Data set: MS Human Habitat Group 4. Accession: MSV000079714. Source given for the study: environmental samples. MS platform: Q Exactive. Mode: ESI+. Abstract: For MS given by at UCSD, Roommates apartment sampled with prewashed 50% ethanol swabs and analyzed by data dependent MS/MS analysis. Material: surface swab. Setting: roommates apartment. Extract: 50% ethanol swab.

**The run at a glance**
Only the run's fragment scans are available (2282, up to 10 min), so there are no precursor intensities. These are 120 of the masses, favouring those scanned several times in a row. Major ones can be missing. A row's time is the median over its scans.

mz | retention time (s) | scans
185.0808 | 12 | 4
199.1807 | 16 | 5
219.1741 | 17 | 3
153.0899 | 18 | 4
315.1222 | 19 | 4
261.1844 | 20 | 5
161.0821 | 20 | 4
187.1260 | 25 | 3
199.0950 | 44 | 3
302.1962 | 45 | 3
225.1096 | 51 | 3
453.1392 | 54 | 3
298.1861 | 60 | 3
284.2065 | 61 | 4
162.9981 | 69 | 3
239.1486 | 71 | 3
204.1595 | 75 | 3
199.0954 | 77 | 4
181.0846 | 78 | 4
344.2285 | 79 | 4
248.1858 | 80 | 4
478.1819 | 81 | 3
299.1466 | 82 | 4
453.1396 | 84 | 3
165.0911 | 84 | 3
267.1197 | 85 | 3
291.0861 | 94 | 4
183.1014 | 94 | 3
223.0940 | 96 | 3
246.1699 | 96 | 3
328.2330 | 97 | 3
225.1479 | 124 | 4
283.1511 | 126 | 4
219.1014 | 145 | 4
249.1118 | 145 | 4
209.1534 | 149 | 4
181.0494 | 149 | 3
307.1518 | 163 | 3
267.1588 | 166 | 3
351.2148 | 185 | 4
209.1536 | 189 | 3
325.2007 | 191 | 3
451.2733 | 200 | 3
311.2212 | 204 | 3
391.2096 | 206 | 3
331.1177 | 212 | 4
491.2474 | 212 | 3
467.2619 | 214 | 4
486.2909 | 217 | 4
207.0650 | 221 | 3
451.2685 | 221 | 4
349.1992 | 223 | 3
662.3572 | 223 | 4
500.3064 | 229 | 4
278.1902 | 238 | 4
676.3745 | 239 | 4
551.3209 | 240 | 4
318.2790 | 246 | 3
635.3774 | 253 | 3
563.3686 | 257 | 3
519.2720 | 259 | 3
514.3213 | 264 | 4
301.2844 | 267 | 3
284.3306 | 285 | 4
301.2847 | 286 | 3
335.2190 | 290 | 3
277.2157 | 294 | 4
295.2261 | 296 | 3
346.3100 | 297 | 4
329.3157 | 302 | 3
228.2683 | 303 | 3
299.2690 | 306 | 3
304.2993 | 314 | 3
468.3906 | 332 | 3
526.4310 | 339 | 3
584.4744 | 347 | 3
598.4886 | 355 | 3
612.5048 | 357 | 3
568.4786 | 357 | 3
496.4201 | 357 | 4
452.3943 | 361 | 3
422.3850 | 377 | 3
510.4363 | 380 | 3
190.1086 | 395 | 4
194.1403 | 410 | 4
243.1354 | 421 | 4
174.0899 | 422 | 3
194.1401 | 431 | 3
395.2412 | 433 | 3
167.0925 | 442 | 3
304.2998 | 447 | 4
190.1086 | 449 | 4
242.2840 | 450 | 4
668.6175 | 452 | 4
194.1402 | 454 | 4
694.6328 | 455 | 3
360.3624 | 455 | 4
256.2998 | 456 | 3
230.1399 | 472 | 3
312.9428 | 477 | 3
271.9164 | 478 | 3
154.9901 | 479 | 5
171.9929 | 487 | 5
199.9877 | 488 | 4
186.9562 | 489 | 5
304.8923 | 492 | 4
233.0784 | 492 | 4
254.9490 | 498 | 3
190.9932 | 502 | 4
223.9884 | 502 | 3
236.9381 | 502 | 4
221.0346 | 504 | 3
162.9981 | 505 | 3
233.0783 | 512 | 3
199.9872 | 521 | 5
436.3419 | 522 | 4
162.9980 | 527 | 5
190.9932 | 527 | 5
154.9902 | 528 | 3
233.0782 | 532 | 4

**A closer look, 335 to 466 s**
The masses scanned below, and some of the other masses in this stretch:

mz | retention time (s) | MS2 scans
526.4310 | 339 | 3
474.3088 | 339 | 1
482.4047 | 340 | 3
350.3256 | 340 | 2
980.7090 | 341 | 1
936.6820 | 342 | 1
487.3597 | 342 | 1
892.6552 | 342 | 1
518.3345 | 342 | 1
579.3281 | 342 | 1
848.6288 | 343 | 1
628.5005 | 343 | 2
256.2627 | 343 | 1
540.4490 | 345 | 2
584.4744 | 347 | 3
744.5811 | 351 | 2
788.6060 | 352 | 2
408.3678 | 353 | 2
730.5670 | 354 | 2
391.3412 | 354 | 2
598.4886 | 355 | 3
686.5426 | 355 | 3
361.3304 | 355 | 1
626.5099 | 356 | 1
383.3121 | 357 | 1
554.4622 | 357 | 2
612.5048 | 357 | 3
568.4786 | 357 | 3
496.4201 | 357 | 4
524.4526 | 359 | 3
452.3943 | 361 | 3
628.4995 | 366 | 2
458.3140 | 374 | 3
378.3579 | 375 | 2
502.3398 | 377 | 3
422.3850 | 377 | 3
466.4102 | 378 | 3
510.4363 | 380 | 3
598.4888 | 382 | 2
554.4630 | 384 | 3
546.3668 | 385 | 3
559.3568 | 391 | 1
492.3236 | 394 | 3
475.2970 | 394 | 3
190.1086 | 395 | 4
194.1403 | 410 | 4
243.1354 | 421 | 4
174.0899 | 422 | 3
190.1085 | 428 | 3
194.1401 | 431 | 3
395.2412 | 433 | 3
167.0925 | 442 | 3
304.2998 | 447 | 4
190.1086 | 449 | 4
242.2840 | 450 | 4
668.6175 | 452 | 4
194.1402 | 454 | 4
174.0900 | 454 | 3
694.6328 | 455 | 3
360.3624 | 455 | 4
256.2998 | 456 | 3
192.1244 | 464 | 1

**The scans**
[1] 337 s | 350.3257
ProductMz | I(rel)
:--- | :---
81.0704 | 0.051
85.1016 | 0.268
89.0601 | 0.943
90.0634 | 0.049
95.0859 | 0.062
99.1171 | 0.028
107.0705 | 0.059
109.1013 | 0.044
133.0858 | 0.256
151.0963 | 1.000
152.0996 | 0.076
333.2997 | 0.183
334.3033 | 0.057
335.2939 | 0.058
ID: [M+NH4]+ of C19H40O4; a weak lead is 2-[2-(2-tridecoxyethoxy)ethoxy]ethanol, CCCCCCCCCCCCCOCCOCCOCCO or something close to it. Confidence 0.56. Class: Organooxygen compounds.
Peak formulas, by exact mass:
- 333.2997 C19H41O4+
- 151.0963 C6H15O4+
- 109.1013 C8H13+
- 107.0705 C4H11O3+
- 95.0859 C7H11+
- 85.1016 C6H13+
- 81.0704 C6H9+

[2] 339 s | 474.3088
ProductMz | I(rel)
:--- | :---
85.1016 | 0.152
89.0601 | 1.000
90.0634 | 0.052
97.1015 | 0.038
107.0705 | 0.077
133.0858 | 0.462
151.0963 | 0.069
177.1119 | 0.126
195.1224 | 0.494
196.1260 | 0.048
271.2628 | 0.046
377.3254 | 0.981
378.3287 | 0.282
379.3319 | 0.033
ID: [M+NH4]+ of C21H44O8S; a weak lead is CCCCCCCCCCCCCOCCOCCOCCOCCOS(=O)(=O)O or something close to it. Confidence 0.62. Class: Organic sulfuric acids and derivatives.
Peak formulas, by exact mass:
- 377.3254 C21H45O5+
- 271.2628 C17H35O2+
- 195.1224 C8H19O5+
- 177.1119 C8H17O4+
- 151.0963 C6H15O4+
- 133.0858 C6H13O3+
- 107.0705 C4H11O3+
- 89.0601 C4H9O2+
- 85.1016 C6H13+

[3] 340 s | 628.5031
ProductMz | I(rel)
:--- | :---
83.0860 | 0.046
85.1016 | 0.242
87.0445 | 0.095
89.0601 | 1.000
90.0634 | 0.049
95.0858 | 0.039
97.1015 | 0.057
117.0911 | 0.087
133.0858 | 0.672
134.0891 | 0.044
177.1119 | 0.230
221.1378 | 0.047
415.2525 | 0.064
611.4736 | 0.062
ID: Fragments with one fitting formula: 133.0858 C6H13O3+, 117.0911 C6H13O2+, 97.1015 C7H13+, 89.0601 C4H9O2+, 87.0445 C4H7O2+, 85.1016 C6H13+. Often a marker: 133.0858 (polyethylene glycol unit), 89.0601 (polyethylene glycol unit); isomers are possible. No confident formula. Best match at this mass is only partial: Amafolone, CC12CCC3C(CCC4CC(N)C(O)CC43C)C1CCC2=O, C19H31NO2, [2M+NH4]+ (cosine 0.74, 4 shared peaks).

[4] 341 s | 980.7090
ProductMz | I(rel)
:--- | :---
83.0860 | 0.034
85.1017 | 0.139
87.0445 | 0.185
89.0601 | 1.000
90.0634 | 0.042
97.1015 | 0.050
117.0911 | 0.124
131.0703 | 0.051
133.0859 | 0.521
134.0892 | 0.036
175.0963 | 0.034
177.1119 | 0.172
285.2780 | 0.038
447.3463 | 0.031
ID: [M+NH4]+ of C48H98O18; a weak lead is CCCCCCCCCCCCCCOCCOCCOCCOCCOCCOCCOCCOCCOCCOCCOCCOCCOCCOCCOCCOCCOCCO or something close to it. Confidence 0.51.
Candidates for C48H98O18 [M+NH4]+, with the chance of each:
- CCCCCCCCCCCCCCOCCOCCOCCOCCOCCOCCOCCOCCOCCOCCOCCOCCOCCOCCOCCOCCOCCO, p=0.30
- other, p=0.70
Peak formulas, by exact mass:
- 177.1119 C8H17O4+
- 133.0859 C6H13O3+
- 131.0703 C6H11O3+
- 117.0911 C6H13O2+
- 97.1015 C7H13+
- 89.0601 C4H9O2+
- 87.0445 C4H7O2+
- 85.1017 C6H13+

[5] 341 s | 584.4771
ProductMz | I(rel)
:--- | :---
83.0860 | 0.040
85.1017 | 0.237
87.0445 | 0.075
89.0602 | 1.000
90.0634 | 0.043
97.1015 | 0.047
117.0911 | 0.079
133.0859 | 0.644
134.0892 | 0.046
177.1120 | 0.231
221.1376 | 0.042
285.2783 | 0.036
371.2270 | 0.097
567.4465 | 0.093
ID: Fragments with one fitting formula: 133.0859 C6H13O3+, 117.0911 C6H13O2+, 89.0602 C4H9O2+, 87.0445 C4H7O2+, 85.1017 C6H13+. Often a marker: 133.0859 (polyethylene glycol unit), 89.0602 (polyethylene glycol unit); isomers are possible. No confident formula. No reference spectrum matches.

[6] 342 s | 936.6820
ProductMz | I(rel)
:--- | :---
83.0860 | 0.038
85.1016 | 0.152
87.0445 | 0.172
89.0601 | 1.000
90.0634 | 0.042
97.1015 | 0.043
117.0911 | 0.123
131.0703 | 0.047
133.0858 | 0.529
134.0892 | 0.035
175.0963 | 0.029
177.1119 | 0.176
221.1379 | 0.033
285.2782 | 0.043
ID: [M+NH4]+ of C46H94O17; a weak lead is CCCCCCCCCCCCCCOCCOCCOCCOCCOCCOCCOCCOCCOCCOCCOCCOCCOCCOCCOCCOCCO or something close to it. Confidence 0.52. Class: Organooxygen compounds.
Candidates for C46H94O17 [M+NH4]+, with the chance of each:
- CCCCCCCCCCCCCCOCCOCCOCCOCCOCCOCCOCCOCCOCCOCCOCCOCCOCCOCCOCCOCCO, p=0.41
- other, p=0.59
Peak formulas, by exact mass:
- 285.2782 C18H37O2+
- 177.1119 C8H17O4+
- 133.0858 C6H13O3+
- 131.0703 C6H11O3+
- 117.0911 C6H13O2+
- 97.1015 C7H13+
- 89.0601 C4H9O2+
- 87.0445 C4H7O2+
- 85.1016 C6H13+

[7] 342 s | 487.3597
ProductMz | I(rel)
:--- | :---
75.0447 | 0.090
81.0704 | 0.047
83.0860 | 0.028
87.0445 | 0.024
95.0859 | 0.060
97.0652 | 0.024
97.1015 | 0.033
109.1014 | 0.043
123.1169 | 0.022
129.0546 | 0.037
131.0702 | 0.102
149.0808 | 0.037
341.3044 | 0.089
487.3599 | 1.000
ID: Ion C25H52NaO7+, likely [M+Na]+ of C25H52O7; structure open. Confidence 0.90. Class: Organooxygen compounds. This ion alone may not settle the call.
Peak formulas, by exact mass:
- 487.3599 C25H52NaO7+ precursor
- 341.3044 C21H41O3+
- 149.0808 C6H13O4+
- 131.0702 C6H11O3+
- 129.0546 C6H9O3+
- 123.1169 C9H15+
- 109.1014 C8H13+
- 97.1015 C7H13+
- 97.0652 C6H9O+
- 95.0859 C7H11+
- 87.0445 C4H7O2+
- 83.0860 C6H11+
- 81.0704 C6H9+
- 75.0447 C3H7O2+

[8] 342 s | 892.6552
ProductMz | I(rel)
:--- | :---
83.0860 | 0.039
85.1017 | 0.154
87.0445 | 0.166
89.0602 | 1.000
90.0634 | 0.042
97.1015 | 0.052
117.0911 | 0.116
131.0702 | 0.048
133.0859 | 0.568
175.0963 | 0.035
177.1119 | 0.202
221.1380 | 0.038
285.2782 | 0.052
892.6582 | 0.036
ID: [M+NH4]+ of C44H90O16; a weak lead is CCCCCCCCCCCCCCOCCOCCOCCOCCOCCOCCOCCOCCOCCOCCOCCOCCOCCOCCOCCO or something close to it. Confidence 0.52.
Candidates for C44H90O16 [M+NH4]+, with the chance of each:
- CCCCCCCCCCCCCCOCCOCCOCCOCCOCCOCCOCCOCCOCCOCCOCCOCCOCCOCCOCCO, p=0.33
- other, p=0.67
Peak formulas, by exact mass:
- 892.6582 C44H94NO16+ precursor
- 285.2782 C18H37O2+
- 177.1119 C8H17O4+
- 133.0859 C6H13O3+
- 131.0702 C6H11O3+
- 117.0911 C6H13O2+
- 97.1015 C7H13+
- 89.0602 C4H9O2+
- 87.0445 C4H7O2+
- 85.1017 C6H13+

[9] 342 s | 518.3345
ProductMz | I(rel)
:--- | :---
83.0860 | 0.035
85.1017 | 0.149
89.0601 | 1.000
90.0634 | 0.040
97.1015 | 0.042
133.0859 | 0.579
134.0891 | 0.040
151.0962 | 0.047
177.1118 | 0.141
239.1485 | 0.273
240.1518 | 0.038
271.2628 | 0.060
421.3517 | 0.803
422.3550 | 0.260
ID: [M+NH4]+ of C23H48O9S; a weak lead is CCCCCCCCCCCCCOCCOCCOCCOCCOCCOS(=O)(=O)O or something close to it. Confidence 0.69. Class: Organic sulfuric acids and derivatives.
Peak formulas, by exact mass:
- 421.3517 C23H49O6+
- 271.2628 C17H35O2+
- 239.1485 C10H23O6+
- 177.1118 C8H17O4+
- 151.0962 C6H15O4+
- 133.0859 C6H13O3+
- 97.1015 C7H13+
- 89.0601 C4H9O2+
- 85.1017 C6H13+

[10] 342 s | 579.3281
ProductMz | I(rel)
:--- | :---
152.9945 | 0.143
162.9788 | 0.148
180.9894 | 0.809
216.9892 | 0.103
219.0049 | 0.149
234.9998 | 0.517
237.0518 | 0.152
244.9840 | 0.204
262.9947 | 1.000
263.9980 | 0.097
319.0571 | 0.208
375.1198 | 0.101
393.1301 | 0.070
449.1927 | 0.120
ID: Best ion formula, uncertain: C28H52O10P+. Confidence 0.67.
Peak formulas, by exact mass:
- 449.1927 C20H34O9P+
- 393.1301 C16H26O9P+
- 262.9947 C8H8O8P+
- 244.9840 C8H6O7P+
- 237.0518 C8H14O6P+
- 234.9998 C7H8O7P+
- 219.0049 C7H8O6P+
- 216.9892 C7H6O6P+
- 180.9894 C4H6O6P+
- 162.9788 C4H4O5P+
- 152.9945 C3H6O5P+

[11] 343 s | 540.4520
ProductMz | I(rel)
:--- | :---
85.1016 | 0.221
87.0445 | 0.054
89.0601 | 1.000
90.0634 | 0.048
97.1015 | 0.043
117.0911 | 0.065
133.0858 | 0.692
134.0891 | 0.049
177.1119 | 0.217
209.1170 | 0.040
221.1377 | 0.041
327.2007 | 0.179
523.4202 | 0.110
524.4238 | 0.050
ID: Fragments with one fitting formula: 133.0858 C6H13O3+, 117.0911 C6H13O2+, 89.0601 C4H9O2+, 87.0445 C4H7O2+, 85.1016 C6H13+. Often a marker: 133.0858 (polyethylene glycol unit), 89.0601 (polyethylene glycol unit); isomers are possible. No confident formula. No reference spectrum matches.

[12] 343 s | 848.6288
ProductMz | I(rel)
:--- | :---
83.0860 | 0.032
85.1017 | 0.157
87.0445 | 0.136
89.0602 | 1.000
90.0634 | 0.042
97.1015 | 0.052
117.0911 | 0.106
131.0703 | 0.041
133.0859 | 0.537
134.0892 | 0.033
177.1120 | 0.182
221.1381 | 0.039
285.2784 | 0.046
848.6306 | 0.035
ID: Ion C42H90NO15+, likely [M+NH4]+ of C42H86O15; structure open. Confidence 0.78. Class: Organooxygen compounds.
Candidates for C42H86O15 [M+NH4]+, with the chance of each:
- CCCCCCCCCCCCCCOCCOCCOCCOCCOCCOCCOCCOCCOCCOCCOCCOCCOCCOCCO, p=0.47
- other, p=0.53
Peak formulas, by exact mass:
- 848.6306 C42H90NO15+ precursor
- 285.2784 C18H37O2+
- 177.1120 C8H17O4+
- 133.0859 C6H13O3+
- 131.0703 C6H11O3+
- 117.0911 C6H13O2+
- 97.1015 C7H13+
- 89.0602 C4H9O2+
- 87.0445 C4H7O2+
- 85.1017 C6H13+

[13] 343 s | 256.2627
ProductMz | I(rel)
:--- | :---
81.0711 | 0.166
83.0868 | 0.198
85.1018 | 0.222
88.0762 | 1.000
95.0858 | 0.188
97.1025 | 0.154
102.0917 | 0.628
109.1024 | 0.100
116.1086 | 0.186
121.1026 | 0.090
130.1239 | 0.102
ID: Tentative formulas, best first: C16H34NO+, score 0.63. Top candidate: [M+H]+ of C16H33NO. If C16H34NO+: assigned ions: 102.0917 C5H12NO+, 95.0858 C7H11+, 88.0762 C4H10NO+, 85.1018 C6H13+. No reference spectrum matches.

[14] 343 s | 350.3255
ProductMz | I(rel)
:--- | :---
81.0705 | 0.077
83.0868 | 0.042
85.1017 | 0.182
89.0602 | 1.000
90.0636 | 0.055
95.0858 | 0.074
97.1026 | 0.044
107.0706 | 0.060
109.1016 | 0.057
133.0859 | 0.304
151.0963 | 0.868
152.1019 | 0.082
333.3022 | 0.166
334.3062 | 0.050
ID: [M+NH4]+ of C19H40O4; a weak lead is 2-[2-(2-tridecoxyethoxy)ethoxy]ethanol, CCCCCCCCCCCCCOCCOCCOCCO or something close to it. Confidence 0.57. Class: Organooxygen compounds.
Peak formulas, by exact mass:
- 151.0963 C6H15O4+
- 109.1016 C8H13+
- 107.0706 C4H11O3+
- 95.0858 C7H11+
- 85.1017 C6H13+
- 81.0705 C6H9+

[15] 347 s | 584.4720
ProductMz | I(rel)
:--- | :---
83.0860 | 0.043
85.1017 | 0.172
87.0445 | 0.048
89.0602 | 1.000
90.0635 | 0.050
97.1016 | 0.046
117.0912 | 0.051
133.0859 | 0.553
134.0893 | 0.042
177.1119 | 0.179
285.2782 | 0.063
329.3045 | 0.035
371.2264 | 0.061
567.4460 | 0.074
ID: [M+NH4]+ of C30H62O9; a weak lead is CCCCCCCCCCCCCCOCCOCCOCCOCCOCCOCCOCCOCCO or something close to it. Confidence 0.65. Class: Organooxygen compounds.
Peak formulas, by exact mass:
- 567.4460 C30H63O9+
- 371.2264 C16H35O9+
- 285.2782 C18H37O2+
- 177.1119 C8H17O4+
- 133.0859 C6H13O3+
- 117.0912 C6H13O2+
- 97.1016 C7H13+
- 89.0602 C4H9O2+
- 87.0445 C4H7O2+
- 85.1017 C6H13+
- 83.0860 C6H11+

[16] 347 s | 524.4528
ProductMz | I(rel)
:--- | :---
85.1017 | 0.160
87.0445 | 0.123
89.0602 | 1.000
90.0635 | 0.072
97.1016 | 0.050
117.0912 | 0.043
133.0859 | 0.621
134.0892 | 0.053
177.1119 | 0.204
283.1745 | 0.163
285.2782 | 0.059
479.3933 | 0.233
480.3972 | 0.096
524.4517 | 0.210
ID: [M+NH4]+ of C28H58O7; a weak lead is CCCCCCCCCCCCCCCCOCCOCCOCCOCCOCCOCCO or something close to it. Confidence 0.50.
Peak formulas, by exact mass:
- 524.4517 C28H62NO7+ precursor
- 479.3933 C26H55O7+
- 285.2782 C18H37O2+
- 283.1745 C12H27O7+
- 117.0912 C6H13O2+
- 97.1016 C7H13+
- 87.0445 C4H7O2+
- 85.1017 C6H13+

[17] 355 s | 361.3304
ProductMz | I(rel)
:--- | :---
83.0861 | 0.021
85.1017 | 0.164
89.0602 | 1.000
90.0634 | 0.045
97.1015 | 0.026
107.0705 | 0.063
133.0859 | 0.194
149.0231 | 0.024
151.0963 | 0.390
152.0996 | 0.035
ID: [M+H]+ of C21H44O4; probably 2-[2-(2-pentadecoxyethoxy)ethoxy]ethanol, CCCCCCCCCCCCCCCOCCOCCOCCO or a near isomer. Confidence 0.74. Class: Organooxygen compounds.
Peak formulas, by exact mass:
- 151.0963 C6H15O4+
- 107.0705 C4H11O3+
- 85.1017 C6H13+

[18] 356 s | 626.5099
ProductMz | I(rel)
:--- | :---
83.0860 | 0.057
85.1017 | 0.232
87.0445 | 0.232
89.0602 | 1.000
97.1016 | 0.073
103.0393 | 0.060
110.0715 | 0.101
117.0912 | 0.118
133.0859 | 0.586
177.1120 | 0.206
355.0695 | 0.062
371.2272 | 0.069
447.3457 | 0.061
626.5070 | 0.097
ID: Fragments with one fitting formula: 133.0859 C6H13O3+, 117.0912 C6H13O2+, 110.0715 C5H8N3+, 103.0393 C4H7O3+, 97.1016 C7H13+, 89.0602 C4H9O2+, 87.0445 C4H7O2+, 85.1017 C6H13+, 83.0860 C6H11+. Often a marker: 133.0859 (polyethylene glycol unit), 89.0602 (polyethylene glycol unit); isomers are possible. No confident formula. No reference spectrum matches.

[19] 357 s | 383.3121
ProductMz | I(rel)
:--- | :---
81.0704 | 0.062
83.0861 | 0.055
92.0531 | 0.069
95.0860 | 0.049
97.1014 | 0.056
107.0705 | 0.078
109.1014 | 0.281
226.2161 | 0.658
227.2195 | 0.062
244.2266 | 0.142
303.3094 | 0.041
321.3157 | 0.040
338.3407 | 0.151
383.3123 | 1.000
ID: Elutes with scan 17, and the two masses fit one molecule, C21H44O4, as [M+H]+ there and [M+Na]+ here. That would make the ion C21H44NaO4+.

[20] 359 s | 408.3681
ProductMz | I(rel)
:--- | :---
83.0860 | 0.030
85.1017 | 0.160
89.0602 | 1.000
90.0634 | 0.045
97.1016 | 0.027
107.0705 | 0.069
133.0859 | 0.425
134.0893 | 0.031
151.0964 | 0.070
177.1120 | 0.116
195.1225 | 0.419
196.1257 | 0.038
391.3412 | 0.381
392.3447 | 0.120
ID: [M+NH4]+ of C22H46O5; a weak lead is 2-[2-[2-(2-tetradecoxyethoxy)ethoxy]ethoxy]ethanol, CCCCCCCCCCCCCCOCCOCCOCCOCCO or something close to it. Confidence 0.69. Class: Organooxygen compounds.
Peak formulas, by exact mass:
- 391.3412 C22H47O5+
- 195.1225 C8H19O5+
- 151.0964 C6H15O4+
- 107.0705 C4H11O3+
- 85.1017 C6H13+

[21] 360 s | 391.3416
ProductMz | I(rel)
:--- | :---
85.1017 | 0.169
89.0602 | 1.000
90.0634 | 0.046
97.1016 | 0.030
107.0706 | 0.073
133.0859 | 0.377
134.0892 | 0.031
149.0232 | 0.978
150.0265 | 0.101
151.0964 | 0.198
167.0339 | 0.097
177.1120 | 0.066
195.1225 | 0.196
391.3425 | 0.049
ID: Elutes with scan 20, and together they fit one molecule, C22H46O5, as [M+NH4]+ there and [M+H]+ here. [M+H]+ of C22H46O5; probably 2-[2-[2-(2-tetradecoxyethoxy)ethoxy]ethoxy]ethanol, CCCCCCCCCCCCCCOCCOCCOCCOCCO or a near isomer. Confidence 0.70. Class: Organooxygen compounds.
Peak formulas, by exact mass:
- 391.3425 C22H47O5+ precursor
- 195.1225 C8H19O5+
- 151.0964 C6H15O4+
- 107.0706 C4H11O3+
- 85.1017 C6H13+

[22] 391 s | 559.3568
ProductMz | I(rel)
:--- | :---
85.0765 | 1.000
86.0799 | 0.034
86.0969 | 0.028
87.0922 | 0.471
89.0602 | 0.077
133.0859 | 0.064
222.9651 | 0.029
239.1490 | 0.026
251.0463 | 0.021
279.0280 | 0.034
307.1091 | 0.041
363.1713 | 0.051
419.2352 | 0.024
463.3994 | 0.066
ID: Fragments with one fitting formula: 133.0859 C6H13O3+, 89.0602 C4H9O2+, 87.0922 C4H11N2+, 85.0765 C4H9N2+. No confident formula. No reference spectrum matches.

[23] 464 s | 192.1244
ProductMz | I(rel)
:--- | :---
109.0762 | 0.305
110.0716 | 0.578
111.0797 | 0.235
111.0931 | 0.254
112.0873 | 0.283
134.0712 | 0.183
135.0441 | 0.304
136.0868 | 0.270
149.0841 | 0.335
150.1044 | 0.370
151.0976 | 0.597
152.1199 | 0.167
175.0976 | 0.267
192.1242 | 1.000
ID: Composition C9H14N5+; not identified further.

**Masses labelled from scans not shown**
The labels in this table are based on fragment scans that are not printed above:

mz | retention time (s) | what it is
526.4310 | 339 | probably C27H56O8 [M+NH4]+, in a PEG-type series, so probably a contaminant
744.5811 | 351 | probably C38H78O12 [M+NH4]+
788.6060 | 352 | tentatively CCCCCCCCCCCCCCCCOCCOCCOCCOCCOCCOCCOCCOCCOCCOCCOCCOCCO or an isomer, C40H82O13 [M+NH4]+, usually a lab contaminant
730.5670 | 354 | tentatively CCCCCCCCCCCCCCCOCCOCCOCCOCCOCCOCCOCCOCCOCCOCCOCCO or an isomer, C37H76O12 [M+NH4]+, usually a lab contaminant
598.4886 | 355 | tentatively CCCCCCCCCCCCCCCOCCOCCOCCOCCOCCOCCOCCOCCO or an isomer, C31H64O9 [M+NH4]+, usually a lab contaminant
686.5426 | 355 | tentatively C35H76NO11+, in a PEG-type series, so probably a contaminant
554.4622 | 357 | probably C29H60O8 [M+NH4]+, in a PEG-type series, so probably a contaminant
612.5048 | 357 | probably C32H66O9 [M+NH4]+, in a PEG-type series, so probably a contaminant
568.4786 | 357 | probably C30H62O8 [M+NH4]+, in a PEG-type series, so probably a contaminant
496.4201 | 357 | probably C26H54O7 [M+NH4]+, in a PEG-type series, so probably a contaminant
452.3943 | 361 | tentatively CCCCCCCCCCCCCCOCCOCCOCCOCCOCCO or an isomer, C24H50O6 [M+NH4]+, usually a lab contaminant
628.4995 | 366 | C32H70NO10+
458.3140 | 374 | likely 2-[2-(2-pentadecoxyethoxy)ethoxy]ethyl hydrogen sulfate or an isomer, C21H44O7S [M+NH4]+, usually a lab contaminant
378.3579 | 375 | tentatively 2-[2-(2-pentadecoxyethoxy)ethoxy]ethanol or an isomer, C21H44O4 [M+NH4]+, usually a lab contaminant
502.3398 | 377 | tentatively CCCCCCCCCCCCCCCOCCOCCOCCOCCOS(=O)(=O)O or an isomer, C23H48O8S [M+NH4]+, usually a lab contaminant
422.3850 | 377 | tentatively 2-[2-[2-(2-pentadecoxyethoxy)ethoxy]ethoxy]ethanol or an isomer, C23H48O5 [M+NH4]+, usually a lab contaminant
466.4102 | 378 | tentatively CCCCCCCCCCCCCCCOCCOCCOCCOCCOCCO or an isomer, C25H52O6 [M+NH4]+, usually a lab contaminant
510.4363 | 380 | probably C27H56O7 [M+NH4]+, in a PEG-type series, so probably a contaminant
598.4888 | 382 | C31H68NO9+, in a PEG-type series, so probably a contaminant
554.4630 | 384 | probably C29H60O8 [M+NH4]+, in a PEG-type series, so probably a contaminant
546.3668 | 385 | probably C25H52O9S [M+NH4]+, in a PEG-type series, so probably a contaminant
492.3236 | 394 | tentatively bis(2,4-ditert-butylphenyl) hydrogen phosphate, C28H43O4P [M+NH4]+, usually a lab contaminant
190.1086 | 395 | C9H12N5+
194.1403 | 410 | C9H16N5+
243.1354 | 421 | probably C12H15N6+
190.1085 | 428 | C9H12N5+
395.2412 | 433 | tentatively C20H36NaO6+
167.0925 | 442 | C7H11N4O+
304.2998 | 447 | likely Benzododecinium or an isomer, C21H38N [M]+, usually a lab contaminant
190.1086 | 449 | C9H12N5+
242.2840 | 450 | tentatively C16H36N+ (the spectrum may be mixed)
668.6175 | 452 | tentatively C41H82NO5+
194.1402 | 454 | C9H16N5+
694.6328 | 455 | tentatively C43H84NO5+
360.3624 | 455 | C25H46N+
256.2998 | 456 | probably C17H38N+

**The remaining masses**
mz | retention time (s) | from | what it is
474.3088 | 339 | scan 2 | tentatively CCCCCCCCCCCCCOCCOCCOCCOCCOS(=O)(=O)O or an isomer, C21H44O8S [M+NH4]+, usually a lab contaminant
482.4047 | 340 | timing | probably [M+NH4]+ of the molecule that gives 487.3597 (C25H52O7)
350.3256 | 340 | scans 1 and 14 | tentatively 2-[2-(2-tridecoxyethoxy)ethoxy]ethanol or an isomer, C19H40O4 [M+NH4]+, usually a lab contaminant
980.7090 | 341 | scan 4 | tentatively CCCCCCCCCCCCCCOCCOCCOCCOCCOCCOCCOCCOCCOCCOCCOCCOCCOCCOCCOCCOCCOCCO or an isomer, C48H98O18 [M+NH4]+, usually a lab contaminant
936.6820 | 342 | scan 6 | tentatively CCCCCCCCCCCCCCOCCOCCOCCOCCOCCOCCOCCOCCOCCOCCOCCOCCOCCOCCOCCOCCO or an isomer, C46H94O17 [M+NH4]+, usually a lab contaminant
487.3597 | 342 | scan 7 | probably C25H52O7 [M+Na]+
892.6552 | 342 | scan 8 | tentatively CCCCCCCCCCCCCCOCCOCCOCCOCCOCCOCCOCCOCCOCCOCCOCCOCCOCCOCCOCCO or an isomer, C44H90O16 [M+NH4]+, usually a lab contaminant
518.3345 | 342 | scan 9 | tentatively CCCCCCCCCCCCCOCCOCCOCCOCCOCCOS(=O)(=O)O or an isomer, C23H48O9S [M+NH4]+, usually a lab contaminant
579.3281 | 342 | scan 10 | tentatively C28H52O10P+
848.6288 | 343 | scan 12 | probably C42H86O15 [M+NH4]+, in a PEG-type series, so probably a contaminant
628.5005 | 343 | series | likely an ethoxylated polymer, one of a series 44.026 Da apart in neutral mass
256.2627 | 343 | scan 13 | not assigned
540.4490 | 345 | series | likely an ethoxylated polymer, one of a series 44.026 Da apart in neutral mass
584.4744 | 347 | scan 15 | tentatively CCCCCCCCCCCCCCOCCOCCOCCOCCOCCOCCOCCOCCO or an isomer, C30H62O9 [M+NH4]+, usually a lab contaminant
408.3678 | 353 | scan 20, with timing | probably [M+NH4]+ of the molecule that gives 391.3412 (C22H46O5), usually a lab contaminant
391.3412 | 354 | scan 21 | likely 2-[2-[2-(2-tetradecoxyethoxy)ethoxy]ethoxy]ethanol or an isomer, C22H46O5 [M+H]+, usually a lab contaminant
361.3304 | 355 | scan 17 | likely 2-[2-(2-pentadecoxyethoxy)ethoxy]ethanol or an isomer, C21H44O4 [M+H]+, usually a lab contaminant
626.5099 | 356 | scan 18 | not assigned
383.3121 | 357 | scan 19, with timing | probably [M+Na]+ of the molecule that gives 361.3304 (likely 2-[2-(2-pentadecoxyethoxy)ethoxy]ethanol or an isomer), usually a lab contaminant
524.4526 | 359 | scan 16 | tentatively CCCCCCCCCCCCCCCCOCCOCCOCCOCCOCCOCCO or an isomer, C28H58O7 [M+NH4]+, usually a lab contaminant
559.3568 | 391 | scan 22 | not assigned
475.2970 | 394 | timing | probably [M+H]+ of the molecule that gives 492.3236 (C28H43O4P), usually a lab contaminant
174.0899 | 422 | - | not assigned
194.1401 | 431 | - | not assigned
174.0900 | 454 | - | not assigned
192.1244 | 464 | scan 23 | probably C9H14N5+

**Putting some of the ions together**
- At 342 s, 2 masses probably come from one molecule, C25H52O7: 487.3597 [M+Na]+ and 482.4047 [M+NH4]+.
- At 354 s, 2 masses probably come from one molecule, likely 2-[2-[2-(2-tetradecoxyethoxy)ethoxy]ethoxy]ethanol or an isomer (C22H46O5), usually a lab contaminant: 391.3412 [M+H]+ and 408.3678 [M+NH4]+.
- At 355 s, 2 masses probably come from one molecule, likely 2-[2-(2-pentadecoxyethoxy)ethoxy]ethanol or an isomer (C21H44O4), usually a lab contaminant: 361.3304 [M+H]+ and 383.3121 [M+Na]+.
- At 394 s, 2 masses probably come from one molecule, tentatively bis(2,4-ditert-butylphenyl) hydrogen phosphate (C28H43O4P), usually a lab contaminant: 492.3236 [M+NH4]+ and 475.2970 [M+H]+.